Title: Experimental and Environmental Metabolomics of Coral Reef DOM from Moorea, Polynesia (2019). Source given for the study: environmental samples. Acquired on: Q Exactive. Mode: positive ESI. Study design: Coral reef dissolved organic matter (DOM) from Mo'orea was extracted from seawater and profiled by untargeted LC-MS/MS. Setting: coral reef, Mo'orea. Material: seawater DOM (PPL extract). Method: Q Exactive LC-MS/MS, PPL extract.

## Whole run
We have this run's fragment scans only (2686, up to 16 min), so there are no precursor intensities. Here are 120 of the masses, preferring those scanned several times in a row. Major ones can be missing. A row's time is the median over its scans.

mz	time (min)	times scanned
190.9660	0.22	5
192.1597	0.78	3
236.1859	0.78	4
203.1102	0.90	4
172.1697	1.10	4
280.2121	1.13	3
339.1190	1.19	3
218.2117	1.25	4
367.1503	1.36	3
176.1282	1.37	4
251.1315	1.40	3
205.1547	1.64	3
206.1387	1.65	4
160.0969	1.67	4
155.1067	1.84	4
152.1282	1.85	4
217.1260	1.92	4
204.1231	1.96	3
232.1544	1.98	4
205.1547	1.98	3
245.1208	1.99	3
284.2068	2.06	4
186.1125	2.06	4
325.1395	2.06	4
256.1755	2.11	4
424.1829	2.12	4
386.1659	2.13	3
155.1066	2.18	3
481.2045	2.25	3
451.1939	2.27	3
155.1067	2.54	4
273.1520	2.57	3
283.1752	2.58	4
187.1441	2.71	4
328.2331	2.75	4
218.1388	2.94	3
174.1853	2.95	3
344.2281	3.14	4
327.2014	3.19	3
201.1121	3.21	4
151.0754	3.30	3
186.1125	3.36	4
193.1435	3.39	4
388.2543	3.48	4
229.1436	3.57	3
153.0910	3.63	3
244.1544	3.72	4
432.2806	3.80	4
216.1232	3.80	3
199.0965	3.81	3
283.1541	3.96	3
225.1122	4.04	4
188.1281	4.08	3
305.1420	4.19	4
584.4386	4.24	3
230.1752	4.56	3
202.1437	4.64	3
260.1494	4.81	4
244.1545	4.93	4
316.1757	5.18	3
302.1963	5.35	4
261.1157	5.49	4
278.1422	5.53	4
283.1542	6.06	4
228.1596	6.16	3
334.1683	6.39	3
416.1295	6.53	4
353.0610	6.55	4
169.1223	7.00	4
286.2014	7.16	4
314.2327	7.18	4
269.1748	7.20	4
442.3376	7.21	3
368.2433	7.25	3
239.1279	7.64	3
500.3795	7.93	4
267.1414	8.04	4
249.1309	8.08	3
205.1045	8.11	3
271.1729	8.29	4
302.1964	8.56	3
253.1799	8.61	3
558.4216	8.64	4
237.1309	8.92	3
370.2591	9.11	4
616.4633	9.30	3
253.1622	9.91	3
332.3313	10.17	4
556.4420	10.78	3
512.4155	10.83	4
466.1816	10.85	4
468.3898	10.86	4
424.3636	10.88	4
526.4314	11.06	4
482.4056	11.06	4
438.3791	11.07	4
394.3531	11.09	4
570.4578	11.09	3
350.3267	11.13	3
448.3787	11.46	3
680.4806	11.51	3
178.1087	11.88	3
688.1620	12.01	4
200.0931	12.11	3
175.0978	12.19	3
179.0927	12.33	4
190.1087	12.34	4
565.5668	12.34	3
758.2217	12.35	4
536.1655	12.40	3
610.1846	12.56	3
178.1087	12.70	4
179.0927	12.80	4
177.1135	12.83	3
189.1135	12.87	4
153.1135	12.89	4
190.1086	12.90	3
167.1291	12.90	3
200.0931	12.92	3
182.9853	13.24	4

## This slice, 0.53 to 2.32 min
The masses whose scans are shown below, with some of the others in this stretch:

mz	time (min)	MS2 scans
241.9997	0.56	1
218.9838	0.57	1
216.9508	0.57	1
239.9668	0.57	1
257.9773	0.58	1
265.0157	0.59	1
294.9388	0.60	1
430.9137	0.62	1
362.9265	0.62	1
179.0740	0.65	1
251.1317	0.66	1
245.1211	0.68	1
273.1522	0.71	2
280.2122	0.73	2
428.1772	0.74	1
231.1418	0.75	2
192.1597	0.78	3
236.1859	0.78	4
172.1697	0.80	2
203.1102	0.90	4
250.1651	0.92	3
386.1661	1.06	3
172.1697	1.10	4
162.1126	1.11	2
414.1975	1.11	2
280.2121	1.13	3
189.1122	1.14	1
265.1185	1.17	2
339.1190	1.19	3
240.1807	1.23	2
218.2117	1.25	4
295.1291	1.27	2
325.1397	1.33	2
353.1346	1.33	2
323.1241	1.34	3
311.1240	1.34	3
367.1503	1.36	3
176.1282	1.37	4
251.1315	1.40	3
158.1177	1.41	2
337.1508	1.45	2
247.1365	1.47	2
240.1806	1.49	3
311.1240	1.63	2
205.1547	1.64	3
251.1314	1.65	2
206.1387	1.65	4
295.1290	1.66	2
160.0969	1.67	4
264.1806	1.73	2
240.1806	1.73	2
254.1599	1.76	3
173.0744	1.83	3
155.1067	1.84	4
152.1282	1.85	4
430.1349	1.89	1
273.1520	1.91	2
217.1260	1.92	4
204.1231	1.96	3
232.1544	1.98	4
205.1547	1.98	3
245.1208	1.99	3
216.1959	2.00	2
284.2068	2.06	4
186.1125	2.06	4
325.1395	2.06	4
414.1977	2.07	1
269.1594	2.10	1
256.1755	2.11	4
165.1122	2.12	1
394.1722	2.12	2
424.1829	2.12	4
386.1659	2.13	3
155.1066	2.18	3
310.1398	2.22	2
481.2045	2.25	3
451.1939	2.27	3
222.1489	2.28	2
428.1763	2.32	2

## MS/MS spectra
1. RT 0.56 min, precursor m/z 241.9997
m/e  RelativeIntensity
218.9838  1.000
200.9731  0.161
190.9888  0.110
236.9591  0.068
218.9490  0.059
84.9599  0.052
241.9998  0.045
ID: Likely inorganic or metal-containing ion. Estimated probability 0.80.

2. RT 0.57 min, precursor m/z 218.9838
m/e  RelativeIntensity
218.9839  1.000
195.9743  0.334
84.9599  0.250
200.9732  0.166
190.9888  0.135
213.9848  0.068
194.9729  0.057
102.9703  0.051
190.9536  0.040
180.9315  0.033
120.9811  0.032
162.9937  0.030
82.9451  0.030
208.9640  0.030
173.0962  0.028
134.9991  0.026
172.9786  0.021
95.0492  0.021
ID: Likely inorganic or metal-containing ion. A better scan would help confirm this. Estimated probability 0.78.

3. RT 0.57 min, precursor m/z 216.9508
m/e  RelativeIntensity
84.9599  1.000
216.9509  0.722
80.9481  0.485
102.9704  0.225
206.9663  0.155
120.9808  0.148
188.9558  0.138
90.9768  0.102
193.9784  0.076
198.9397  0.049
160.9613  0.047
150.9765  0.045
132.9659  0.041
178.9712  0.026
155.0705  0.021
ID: Likely inorganic or metal-containing ion. Estimated probability 0.80.

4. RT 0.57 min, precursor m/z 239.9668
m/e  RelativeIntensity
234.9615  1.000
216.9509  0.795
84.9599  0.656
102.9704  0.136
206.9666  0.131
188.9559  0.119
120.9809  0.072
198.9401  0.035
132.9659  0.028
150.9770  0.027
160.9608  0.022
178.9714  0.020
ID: Likely inorganic or metal-containing ion. Estimated probability 0.80.

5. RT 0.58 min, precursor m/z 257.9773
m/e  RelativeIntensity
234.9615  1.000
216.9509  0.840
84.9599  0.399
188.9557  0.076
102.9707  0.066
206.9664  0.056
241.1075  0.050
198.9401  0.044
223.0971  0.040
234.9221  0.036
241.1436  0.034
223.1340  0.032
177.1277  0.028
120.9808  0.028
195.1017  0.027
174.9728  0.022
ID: Likely inorganic or metal-containing ion. Estimated probability 0.80.

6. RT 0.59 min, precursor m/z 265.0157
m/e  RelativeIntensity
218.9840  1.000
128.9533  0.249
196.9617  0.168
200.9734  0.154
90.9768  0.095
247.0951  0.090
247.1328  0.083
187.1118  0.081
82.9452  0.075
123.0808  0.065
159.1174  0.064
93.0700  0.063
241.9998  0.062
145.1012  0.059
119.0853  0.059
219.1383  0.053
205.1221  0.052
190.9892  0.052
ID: Likely inorganic or metal-containing ion. A better scan would help confirm this. Estimated probability 0.78.

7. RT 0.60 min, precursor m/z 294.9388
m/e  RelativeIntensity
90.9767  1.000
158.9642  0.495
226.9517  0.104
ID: Likely salt cluster ion. Estimated probability 0.80.

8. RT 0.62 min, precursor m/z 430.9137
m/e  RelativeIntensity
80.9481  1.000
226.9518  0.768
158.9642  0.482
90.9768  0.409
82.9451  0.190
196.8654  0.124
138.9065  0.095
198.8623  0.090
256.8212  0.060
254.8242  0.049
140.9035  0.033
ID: Likely salt cluster ion. Estimated probability 0.80.

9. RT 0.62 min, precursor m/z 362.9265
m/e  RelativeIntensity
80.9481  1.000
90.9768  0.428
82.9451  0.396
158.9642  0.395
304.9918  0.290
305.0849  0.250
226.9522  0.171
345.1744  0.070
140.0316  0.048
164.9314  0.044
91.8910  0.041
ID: Likely salt cluster ion. A better scan would help confirm this. Estimated probability 0.78.

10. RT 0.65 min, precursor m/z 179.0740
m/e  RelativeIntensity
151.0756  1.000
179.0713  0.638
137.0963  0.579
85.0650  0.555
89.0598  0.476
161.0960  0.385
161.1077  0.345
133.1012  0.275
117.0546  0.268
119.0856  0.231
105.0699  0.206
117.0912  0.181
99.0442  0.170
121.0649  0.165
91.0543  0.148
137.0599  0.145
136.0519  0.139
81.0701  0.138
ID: Fragments with one fitting formula: 117.0912 C6H13O2+, 117.0546 C5H9O3+, 89.0598 C4H9O2+, 85.0650 C5H9O+. Formula: undetermined. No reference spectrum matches.

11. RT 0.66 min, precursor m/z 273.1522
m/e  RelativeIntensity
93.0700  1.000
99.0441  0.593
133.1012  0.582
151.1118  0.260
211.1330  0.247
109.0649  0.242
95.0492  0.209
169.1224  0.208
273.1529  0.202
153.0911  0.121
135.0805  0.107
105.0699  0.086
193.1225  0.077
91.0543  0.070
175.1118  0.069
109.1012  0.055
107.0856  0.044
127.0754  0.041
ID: Best ion formula, uncertain: C14H25O3S+. Estimated probability 0.76.
Peak formulas, by exact mass:
91.0543 = C7H7+
93.0700 = C7H9+
95.0492 = C6H7O+
99.0441 = C5H7O2+
105.0699 = C8H9+
107.0856 = C8H11+
109.0649 = C7H9O+
109.1012 = C8H13+
127.0754 = C7H11O2+
133.1012 = C10H13+
135.0805 = C9H11O+
151.1118 = C10H15O+
153.0911 = C9H13O2+
169.1224 = C10H17O2+
175.1118 = C12H15O+
193.1225 = C12H17O2+
211.1330 = C12H19O3+
273.1529 = C14H25O3S+ (precursor)

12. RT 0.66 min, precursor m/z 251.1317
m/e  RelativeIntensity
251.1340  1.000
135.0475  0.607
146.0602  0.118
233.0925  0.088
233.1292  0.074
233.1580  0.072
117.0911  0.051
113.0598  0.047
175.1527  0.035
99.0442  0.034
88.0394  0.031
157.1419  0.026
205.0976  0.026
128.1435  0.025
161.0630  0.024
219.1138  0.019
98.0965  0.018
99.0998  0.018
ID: Fragments with one fitting formula: 117.0911 C6H13O2+. Formula: undetermined. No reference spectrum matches.

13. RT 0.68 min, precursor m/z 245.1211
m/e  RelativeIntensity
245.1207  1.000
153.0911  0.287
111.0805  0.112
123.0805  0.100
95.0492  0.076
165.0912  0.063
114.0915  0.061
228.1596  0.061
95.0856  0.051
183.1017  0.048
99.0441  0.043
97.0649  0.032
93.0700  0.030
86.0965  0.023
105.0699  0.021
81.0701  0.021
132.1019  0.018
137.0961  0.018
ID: Fragments with one fitting formula: 153.0911 C9H13O2+, 137.0961 C9H13O+, 111.0805 C7H11O+, 99.0441 C5H7O2+, 97.0649 C6H9O+, 95.0856 C7H11+, 95.0492 C6H7O+, 93.0700 C7H9+, 81.0701 C6H9+. Formula: undetermined. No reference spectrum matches.

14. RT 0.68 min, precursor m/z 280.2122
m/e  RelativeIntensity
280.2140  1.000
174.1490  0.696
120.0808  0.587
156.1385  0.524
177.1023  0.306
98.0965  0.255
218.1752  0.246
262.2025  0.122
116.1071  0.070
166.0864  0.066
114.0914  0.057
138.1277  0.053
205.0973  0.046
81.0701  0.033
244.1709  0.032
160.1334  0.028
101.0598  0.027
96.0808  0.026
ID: Losses from the precursor: H2O to 262.2025. Candidate ion formulas, none certain: C13H30NO5+, score 0.63. Assuming C13H30NO5+: fragment formulas: 262.2025 C13H28NO4+, 218.1752 C11H24NO3+, 174.1490 C9H20NO2+, 160.1334 C8H18NO2+, 138.1277 C9H16N+, 120.0808 C8H10N+, 116.1071 C6H14NO+, 114.0914 C6H12NO+, 98.0965 C6H12N+, 81.0701 C6H9+. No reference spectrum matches.

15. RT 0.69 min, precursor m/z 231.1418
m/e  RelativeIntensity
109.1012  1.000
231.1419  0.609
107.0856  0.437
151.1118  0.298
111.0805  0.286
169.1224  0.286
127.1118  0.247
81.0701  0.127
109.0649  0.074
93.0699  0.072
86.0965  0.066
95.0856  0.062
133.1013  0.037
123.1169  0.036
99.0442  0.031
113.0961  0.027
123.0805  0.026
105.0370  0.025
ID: Best ion formula, uncertain: C12H23O2S+. A better scan would help confirm this. Estimated probability 0.72.
Peak formulas, by exact mass:
81.0701 = C6H9+
93.0699 = C7H9+
95.0856 = C7H11+
107.0856 = C8H11+
109.0649 = C7H9O+
109.1012 = C8H13+
111.0805 = C7H11O+
127.1118 = C8H15O+
151.1118 = C10H15O+
169.1224 = C10H17O2+
231.1419 = C12H23O2S+ (precursor)

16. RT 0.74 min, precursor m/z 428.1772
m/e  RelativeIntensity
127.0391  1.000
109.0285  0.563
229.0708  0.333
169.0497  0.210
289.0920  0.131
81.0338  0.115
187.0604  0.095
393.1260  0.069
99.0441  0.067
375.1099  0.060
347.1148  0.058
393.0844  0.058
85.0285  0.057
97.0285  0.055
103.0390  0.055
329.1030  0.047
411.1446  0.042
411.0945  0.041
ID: Likely formula C16H26O12 ([M+NH4]+, ion C16H30NO12+). Estimated probability 0.99.
Peak formulas, by exact mass:
81.0338 = C5H5O+
85.0285 = C4H5O2+
97.0285 = C5H5O2+
99.0441 = C5H7O2+
103.0390 = C4H7O3+
109.0285 = C6H5O2+
127.0391 = C6H7O3+
169.0497 = C8H9O4+
187.0604 = C8H11O5+
229.0708 = C10H13O6+
Chance of each structure for C16H26O12 [M+NH4]+:
CC(=O)OCC1OC(OCC(O)C(O)CO)C(OC(C)=O)C(OC(C)=O)C1O (9%)
CC(=O)OCC1OC(OCC(O)C(O)CO)C(O)C(OC(C)=O)C1OC(C)=O (in silico) (5%)
other (86%)

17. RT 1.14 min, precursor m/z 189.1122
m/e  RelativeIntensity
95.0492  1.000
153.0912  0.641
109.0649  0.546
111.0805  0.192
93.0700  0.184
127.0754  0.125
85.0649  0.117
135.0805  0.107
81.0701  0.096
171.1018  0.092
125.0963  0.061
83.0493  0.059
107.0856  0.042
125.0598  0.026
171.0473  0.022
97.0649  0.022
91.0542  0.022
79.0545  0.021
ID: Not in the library, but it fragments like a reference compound (CC=CC(CC(=O)O)CC(=O)O) offset by +16.0313 = +CH4. 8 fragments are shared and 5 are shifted. That gives C9H16O4 ([M+H]+). The link is tentative.
Peak formulas, by exact mass:
79.0545 = C6H7+
81.0701 = C6H9+
85.0649 = C5H9O+
91.0542 = C7H7+
93.0700 = C7H9+
95.0492 = C6H7O+
97.0649 = C6H9O+
107.0856 = C8H11+
109.0649 = C7H9O+
111.0805 = C7H11O+
125.0963 = C8H13O+
127.0754 = C7H11O2+
153.0912 = C9H13O2+
171.1018 = C9H15O3+

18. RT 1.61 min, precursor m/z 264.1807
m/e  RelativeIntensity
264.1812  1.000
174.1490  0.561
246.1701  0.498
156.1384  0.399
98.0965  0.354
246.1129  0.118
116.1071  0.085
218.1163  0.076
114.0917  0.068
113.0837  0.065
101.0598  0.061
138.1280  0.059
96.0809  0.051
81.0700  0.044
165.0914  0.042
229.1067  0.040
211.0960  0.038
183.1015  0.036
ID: The ion is C12H26NO5+. Estimated probability 0.96.
Peak formulas, by exact mass:
81.0700 = C6H9+
96.0809 = C6H10N+
98.0965 = C6H12N+
101.0598 = C5H9O2+
114.0917 = C6H12NO+
116.1071 = C6H14NO+
138.1280 = C9H16N+
156.1384 = C9H18NO+
165.0914 = C10H13O2+
174.1490 = C9H20NO2+
183.1015 = C10H15O3+
246.1701 = C12H24NO4+
264.1812 = C12H26NO5+ (precursor)

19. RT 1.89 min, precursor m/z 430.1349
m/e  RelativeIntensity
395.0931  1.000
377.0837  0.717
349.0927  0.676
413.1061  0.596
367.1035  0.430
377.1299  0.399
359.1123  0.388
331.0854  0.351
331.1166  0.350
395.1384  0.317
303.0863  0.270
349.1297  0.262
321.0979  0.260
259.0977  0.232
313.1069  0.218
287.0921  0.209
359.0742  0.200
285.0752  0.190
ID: Likely formula C18H20O11 ([M+NH4]+, ion C18H24NO11+).

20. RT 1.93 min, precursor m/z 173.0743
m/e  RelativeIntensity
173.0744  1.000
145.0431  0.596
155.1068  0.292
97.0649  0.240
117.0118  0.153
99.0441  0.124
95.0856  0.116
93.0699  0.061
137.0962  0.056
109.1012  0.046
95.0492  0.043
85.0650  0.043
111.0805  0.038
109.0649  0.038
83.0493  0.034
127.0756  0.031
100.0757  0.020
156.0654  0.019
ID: Likely formula C7H12N2OS ([M+H]+, ion C7H13N2OS+). Estimated probability 0.76.
Peak formulas, by exact mass:
83.0493 = C5H7O+
85.0650 = C5H9O+
93.0699 = C7H9+
95.0492 = C6H7O+
95.0856 = C7H11+
97.0649 = C6H9O+
109.0649 = C7H9O+
111.0805 = C7H11O+
117.0118 = C3H5N2OS+
145.0431 = C5H9N2OS+
173.0744 = C7H13N2OS+ (precursor)

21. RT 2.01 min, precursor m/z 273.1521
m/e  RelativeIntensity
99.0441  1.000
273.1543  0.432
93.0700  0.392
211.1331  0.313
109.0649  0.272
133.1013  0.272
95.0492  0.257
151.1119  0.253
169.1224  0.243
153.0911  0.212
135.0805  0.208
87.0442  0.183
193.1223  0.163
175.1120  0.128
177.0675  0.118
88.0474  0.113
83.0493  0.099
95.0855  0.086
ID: Best ion formula, uncertain: C14H25O3S+. Estimated probability 0.76.
Peak formulas, by exact mass:
83.0493 = C5H7O+
87.0442 = C4H7O2+
93.0700 = C7H9+
95.0492 = C6H7O+
95.0855 = C7H11+
99.0441 = C5H7O2+
109.0649 = C7H9O+
133.1013 = C10H13+
135.0805 = C9H11O+
151.1119 = C10H15O+
153.0911 = C9H13O2+
169.1224 = C10H17O2+
175.1120 = C12H15O+
193.1223 = C12H17O2+
211.1331 = C12H19O3+
273.1543 = C14H25O3S+ (precursor)

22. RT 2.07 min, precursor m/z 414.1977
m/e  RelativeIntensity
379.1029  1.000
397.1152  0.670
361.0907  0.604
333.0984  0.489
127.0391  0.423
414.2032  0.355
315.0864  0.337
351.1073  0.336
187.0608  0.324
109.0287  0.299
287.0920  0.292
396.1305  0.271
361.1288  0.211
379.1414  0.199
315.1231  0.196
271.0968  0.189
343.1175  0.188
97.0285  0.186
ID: Best ion formula, uncertain: C16H32NO11+. A better scan would help confirm this. Some main peaks are unassigned, so the spectrum may be mixed.

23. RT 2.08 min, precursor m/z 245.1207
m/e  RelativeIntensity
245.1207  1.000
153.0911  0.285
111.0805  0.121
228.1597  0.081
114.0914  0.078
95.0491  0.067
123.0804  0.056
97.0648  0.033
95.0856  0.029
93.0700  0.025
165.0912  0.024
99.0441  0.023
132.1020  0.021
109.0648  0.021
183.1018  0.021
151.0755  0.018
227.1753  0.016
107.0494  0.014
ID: Fragments with one fitting formula: 153.0911 C9H13O2+, 111.0805 C7H11O+, 109.0648 C7H9O+, 99.0441 C5H7O2+, 97.0648 C6H9O+, 95.0856 C7H11+, 95.0491 C6H7O+, 93.0700 C7H9+. Formula: undetermined. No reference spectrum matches.

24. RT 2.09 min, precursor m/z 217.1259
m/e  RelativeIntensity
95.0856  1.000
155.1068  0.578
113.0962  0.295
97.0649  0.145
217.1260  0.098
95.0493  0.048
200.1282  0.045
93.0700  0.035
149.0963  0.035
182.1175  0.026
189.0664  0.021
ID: Candidate ion formulas, none certain: C11H21O2S+, score 0.66. Assuming C11H21O2S+: fragments: 155.1068 C9H15O2+, 113.0962 C7H13O+, 97.0649 C6H9O+, 95.0856 C7H11+, 95.0493 C6H7O+. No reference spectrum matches.

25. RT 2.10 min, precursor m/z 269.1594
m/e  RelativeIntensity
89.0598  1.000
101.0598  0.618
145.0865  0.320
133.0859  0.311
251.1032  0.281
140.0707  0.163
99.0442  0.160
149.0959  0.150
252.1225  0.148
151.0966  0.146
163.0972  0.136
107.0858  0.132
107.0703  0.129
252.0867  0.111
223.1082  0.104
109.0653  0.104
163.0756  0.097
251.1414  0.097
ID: Fragments with one fitting formula: 151.0966 C6H15O4+, 140.0707 C7H10NO2+, 133.0859 C6H13O3+, 109.0653 C7H9O+, 107.0703 C4H11O3+, 89.0598 C4H9O2+. Candidate ion formulas, none certain: C11H25O7+, score 0.47. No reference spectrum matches.

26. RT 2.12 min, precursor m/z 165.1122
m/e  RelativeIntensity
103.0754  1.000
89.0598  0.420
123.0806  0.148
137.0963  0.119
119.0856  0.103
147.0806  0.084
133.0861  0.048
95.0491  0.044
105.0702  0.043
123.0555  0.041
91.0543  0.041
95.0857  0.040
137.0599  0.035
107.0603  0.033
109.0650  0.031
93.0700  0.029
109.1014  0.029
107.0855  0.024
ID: Tentatively Triethylene glycol monomethyl ether, COCCOCCOCCO or a related isomer (C7H16O4, [M+H]+). Estimated probability 0.51.
Peak formulas, by exact mass:
89.0598 = C4H9O2+
95.0491 = C6H7O+
103.0754 = C5H11O2+
133.0861 = C6H13O3+
Chance of each structure for C7H16O4 [M+H]+:
Triethylene glycol monomethyl ether, COCCOCCOCCO (10%)
other (90%)

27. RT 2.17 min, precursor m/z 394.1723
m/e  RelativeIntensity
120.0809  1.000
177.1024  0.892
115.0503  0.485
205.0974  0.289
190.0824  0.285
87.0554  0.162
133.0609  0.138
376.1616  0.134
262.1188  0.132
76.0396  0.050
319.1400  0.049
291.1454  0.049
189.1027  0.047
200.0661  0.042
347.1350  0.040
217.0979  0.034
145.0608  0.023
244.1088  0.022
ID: Tentatively NCC(=O)NC(Cc1ccccc1)C(=O)NCC(=O)NCC(=O)NCC(=O)O or a related isomer (C17H23N5O6, [M+H]+). Estimated probability 0.52.
Peak formulas, by exact mass:
76.0396 = C2H6NO2+
87.0554 = C3H7N2O+
115.0503 = C4H7N2O2+
120.0809 = C8H10N+
133.0609 = C4H9N2O3+
177.1024 = C10H13N2O+
189.1027 = C11H13N2O+
190.0824 = C6H12N3O4+
200.0661 = C7H10N3O4+
205.0974 = C11H13N2O2+
262.1188 = C13H16N3O3+
291.1454 = C14H19N4O3+
319.1400 = C15H19N4O4+
376.1616 = C17H22N5O5+
Chance of each structure for C17H23N5O6 [M+H]+:
NCC(=O)NC(Cc1ccccc1)C(=O)NCC(=O)NCC(=O)NCC(=O)O (34%)
other (66%)

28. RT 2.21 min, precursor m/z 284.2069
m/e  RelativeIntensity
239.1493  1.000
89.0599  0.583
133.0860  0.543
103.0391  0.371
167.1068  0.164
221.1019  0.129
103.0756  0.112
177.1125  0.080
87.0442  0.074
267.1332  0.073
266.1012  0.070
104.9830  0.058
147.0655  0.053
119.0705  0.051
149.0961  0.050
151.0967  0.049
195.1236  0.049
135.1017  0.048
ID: Likely formula C12H26O6 ([M+NH4]+, ion C12H30NO6+). Estimated probability 0.89.
Peak formulas, by exact mass:
87.0442 = C4H7O2+
89.0599 = C4H9O2+
103.0391 = C4H7O3+
103.0756 = C5H11O2+
119.0705 = C5H11O3+
133.0860 = C6H13O3+
135.1017 = C6H15O3+
147.0655 = C6H11O4+
149.0961 = C10H13O+
151.0967 = C6H15O4+
167.1068 = C10H15O2+
195.1236 = C8H19O5+
239.1493 = C10H23O6+

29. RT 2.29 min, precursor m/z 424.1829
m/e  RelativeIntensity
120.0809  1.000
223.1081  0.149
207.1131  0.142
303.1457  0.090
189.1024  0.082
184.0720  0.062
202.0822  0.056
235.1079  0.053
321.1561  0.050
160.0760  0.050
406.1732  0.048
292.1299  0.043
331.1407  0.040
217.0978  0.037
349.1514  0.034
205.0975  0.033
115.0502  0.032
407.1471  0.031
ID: Fragments with one fitting formula: 120.0809 C8H10N+. Formula: undetermined. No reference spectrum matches.

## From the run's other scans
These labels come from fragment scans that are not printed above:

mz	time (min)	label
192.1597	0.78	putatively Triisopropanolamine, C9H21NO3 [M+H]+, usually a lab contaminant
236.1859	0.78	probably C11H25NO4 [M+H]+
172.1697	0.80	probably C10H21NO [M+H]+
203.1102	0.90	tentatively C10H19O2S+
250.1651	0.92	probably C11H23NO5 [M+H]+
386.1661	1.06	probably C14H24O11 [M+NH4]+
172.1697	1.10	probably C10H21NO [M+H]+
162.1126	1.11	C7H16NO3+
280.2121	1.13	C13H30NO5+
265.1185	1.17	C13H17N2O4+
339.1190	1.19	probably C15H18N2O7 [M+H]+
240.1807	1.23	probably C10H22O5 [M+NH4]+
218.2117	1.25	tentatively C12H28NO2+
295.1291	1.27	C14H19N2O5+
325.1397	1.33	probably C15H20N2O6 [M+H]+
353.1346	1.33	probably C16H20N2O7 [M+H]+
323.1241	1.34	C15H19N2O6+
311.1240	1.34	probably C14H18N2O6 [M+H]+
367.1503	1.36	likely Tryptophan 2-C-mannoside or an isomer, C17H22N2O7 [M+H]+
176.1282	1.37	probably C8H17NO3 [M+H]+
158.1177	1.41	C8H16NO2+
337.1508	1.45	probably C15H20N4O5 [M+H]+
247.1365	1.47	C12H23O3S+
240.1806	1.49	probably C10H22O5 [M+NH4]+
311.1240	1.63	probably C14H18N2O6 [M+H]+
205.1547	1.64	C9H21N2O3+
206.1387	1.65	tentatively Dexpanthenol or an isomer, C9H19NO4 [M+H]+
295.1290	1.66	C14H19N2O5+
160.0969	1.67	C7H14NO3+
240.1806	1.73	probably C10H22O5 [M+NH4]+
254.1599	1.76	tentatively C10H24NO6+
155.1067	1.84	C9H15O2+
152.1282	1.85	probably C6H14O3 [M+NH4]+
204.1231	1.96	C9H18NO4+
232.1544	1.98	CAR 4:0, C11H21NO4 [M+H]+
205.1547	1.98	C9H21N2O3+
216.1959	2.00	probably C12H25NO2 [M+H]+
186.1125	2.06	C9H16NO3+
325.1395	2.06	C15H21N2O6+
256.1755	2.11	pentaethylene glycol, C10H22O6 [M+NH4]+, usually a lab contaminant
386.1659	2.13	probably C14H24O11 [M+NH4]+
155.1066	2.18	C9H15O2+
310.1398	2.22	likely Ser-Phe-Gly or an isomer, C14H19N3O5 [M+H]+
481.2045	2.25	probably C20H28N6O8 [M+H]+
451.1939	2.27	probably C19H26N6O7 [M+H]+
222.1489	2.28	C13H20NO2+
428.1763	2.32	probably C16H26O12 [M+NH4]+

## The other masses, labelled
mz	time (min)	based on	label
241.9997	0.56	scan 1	probably an inorganic or metal-containing ion
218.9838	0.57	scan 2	probably an inorganic or metal-containing ion
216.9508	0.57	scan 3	probably an inorganic or metal-containing ion
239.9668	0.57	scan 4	probably an inorganic or metal-containing ion
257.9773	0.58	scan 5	probably an inorganic or metal-containing ion
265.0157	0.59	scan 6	probably an inorganic or metal-containing ion
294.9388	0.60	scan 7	probably a salt cluster ion
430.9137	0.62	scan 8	probably a salt cluster ion
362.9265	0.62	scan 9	probably a salt cluster ion
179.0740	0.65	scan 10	no label
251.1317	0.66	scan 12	no label
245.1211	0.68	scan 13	no label
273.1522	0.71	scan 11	tentatively C14H25O3S+
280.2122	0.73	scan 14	no label
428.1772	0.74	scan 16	probably C16H26O12 [M+NH4]+
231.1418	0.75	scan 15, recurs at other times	tentatively C12H23O2S+ (perhaps background, or a peak's tail)
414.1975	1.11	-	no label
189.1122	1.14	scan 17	probably C9H16O4 [M+H]+
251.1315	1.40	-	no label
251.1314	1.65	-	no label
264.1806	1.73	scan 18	C12H26NO5+
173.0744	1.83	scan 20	probably C7H12N2OS [M+H]+
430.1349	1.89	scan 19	probably C18H20O11 [M+NH4]+
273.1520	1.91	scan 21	tentatively C14H25O3S+
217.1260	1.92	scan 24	no label
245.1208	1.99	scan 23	no label
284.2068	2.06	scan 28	probably C12H26O6 [M+NH4]+
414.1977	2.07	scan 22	tentatively C16H32NO11+ (the spectrum may be mixed)
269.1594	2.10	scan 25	no label
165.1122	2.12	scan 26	tentatively Triethylene glycol monomethyl ether or an isomer, C7H16O4 [M+H]+, usually a lab contaminant
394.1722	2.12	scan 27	tentatively NCC(=O)NC(Cc1ccccc1)C(=O)NCC(=O)NCC(=O)NCC(=O)O or an isomer, C17H23N5O6 [M+H]+
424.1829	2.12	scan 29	no label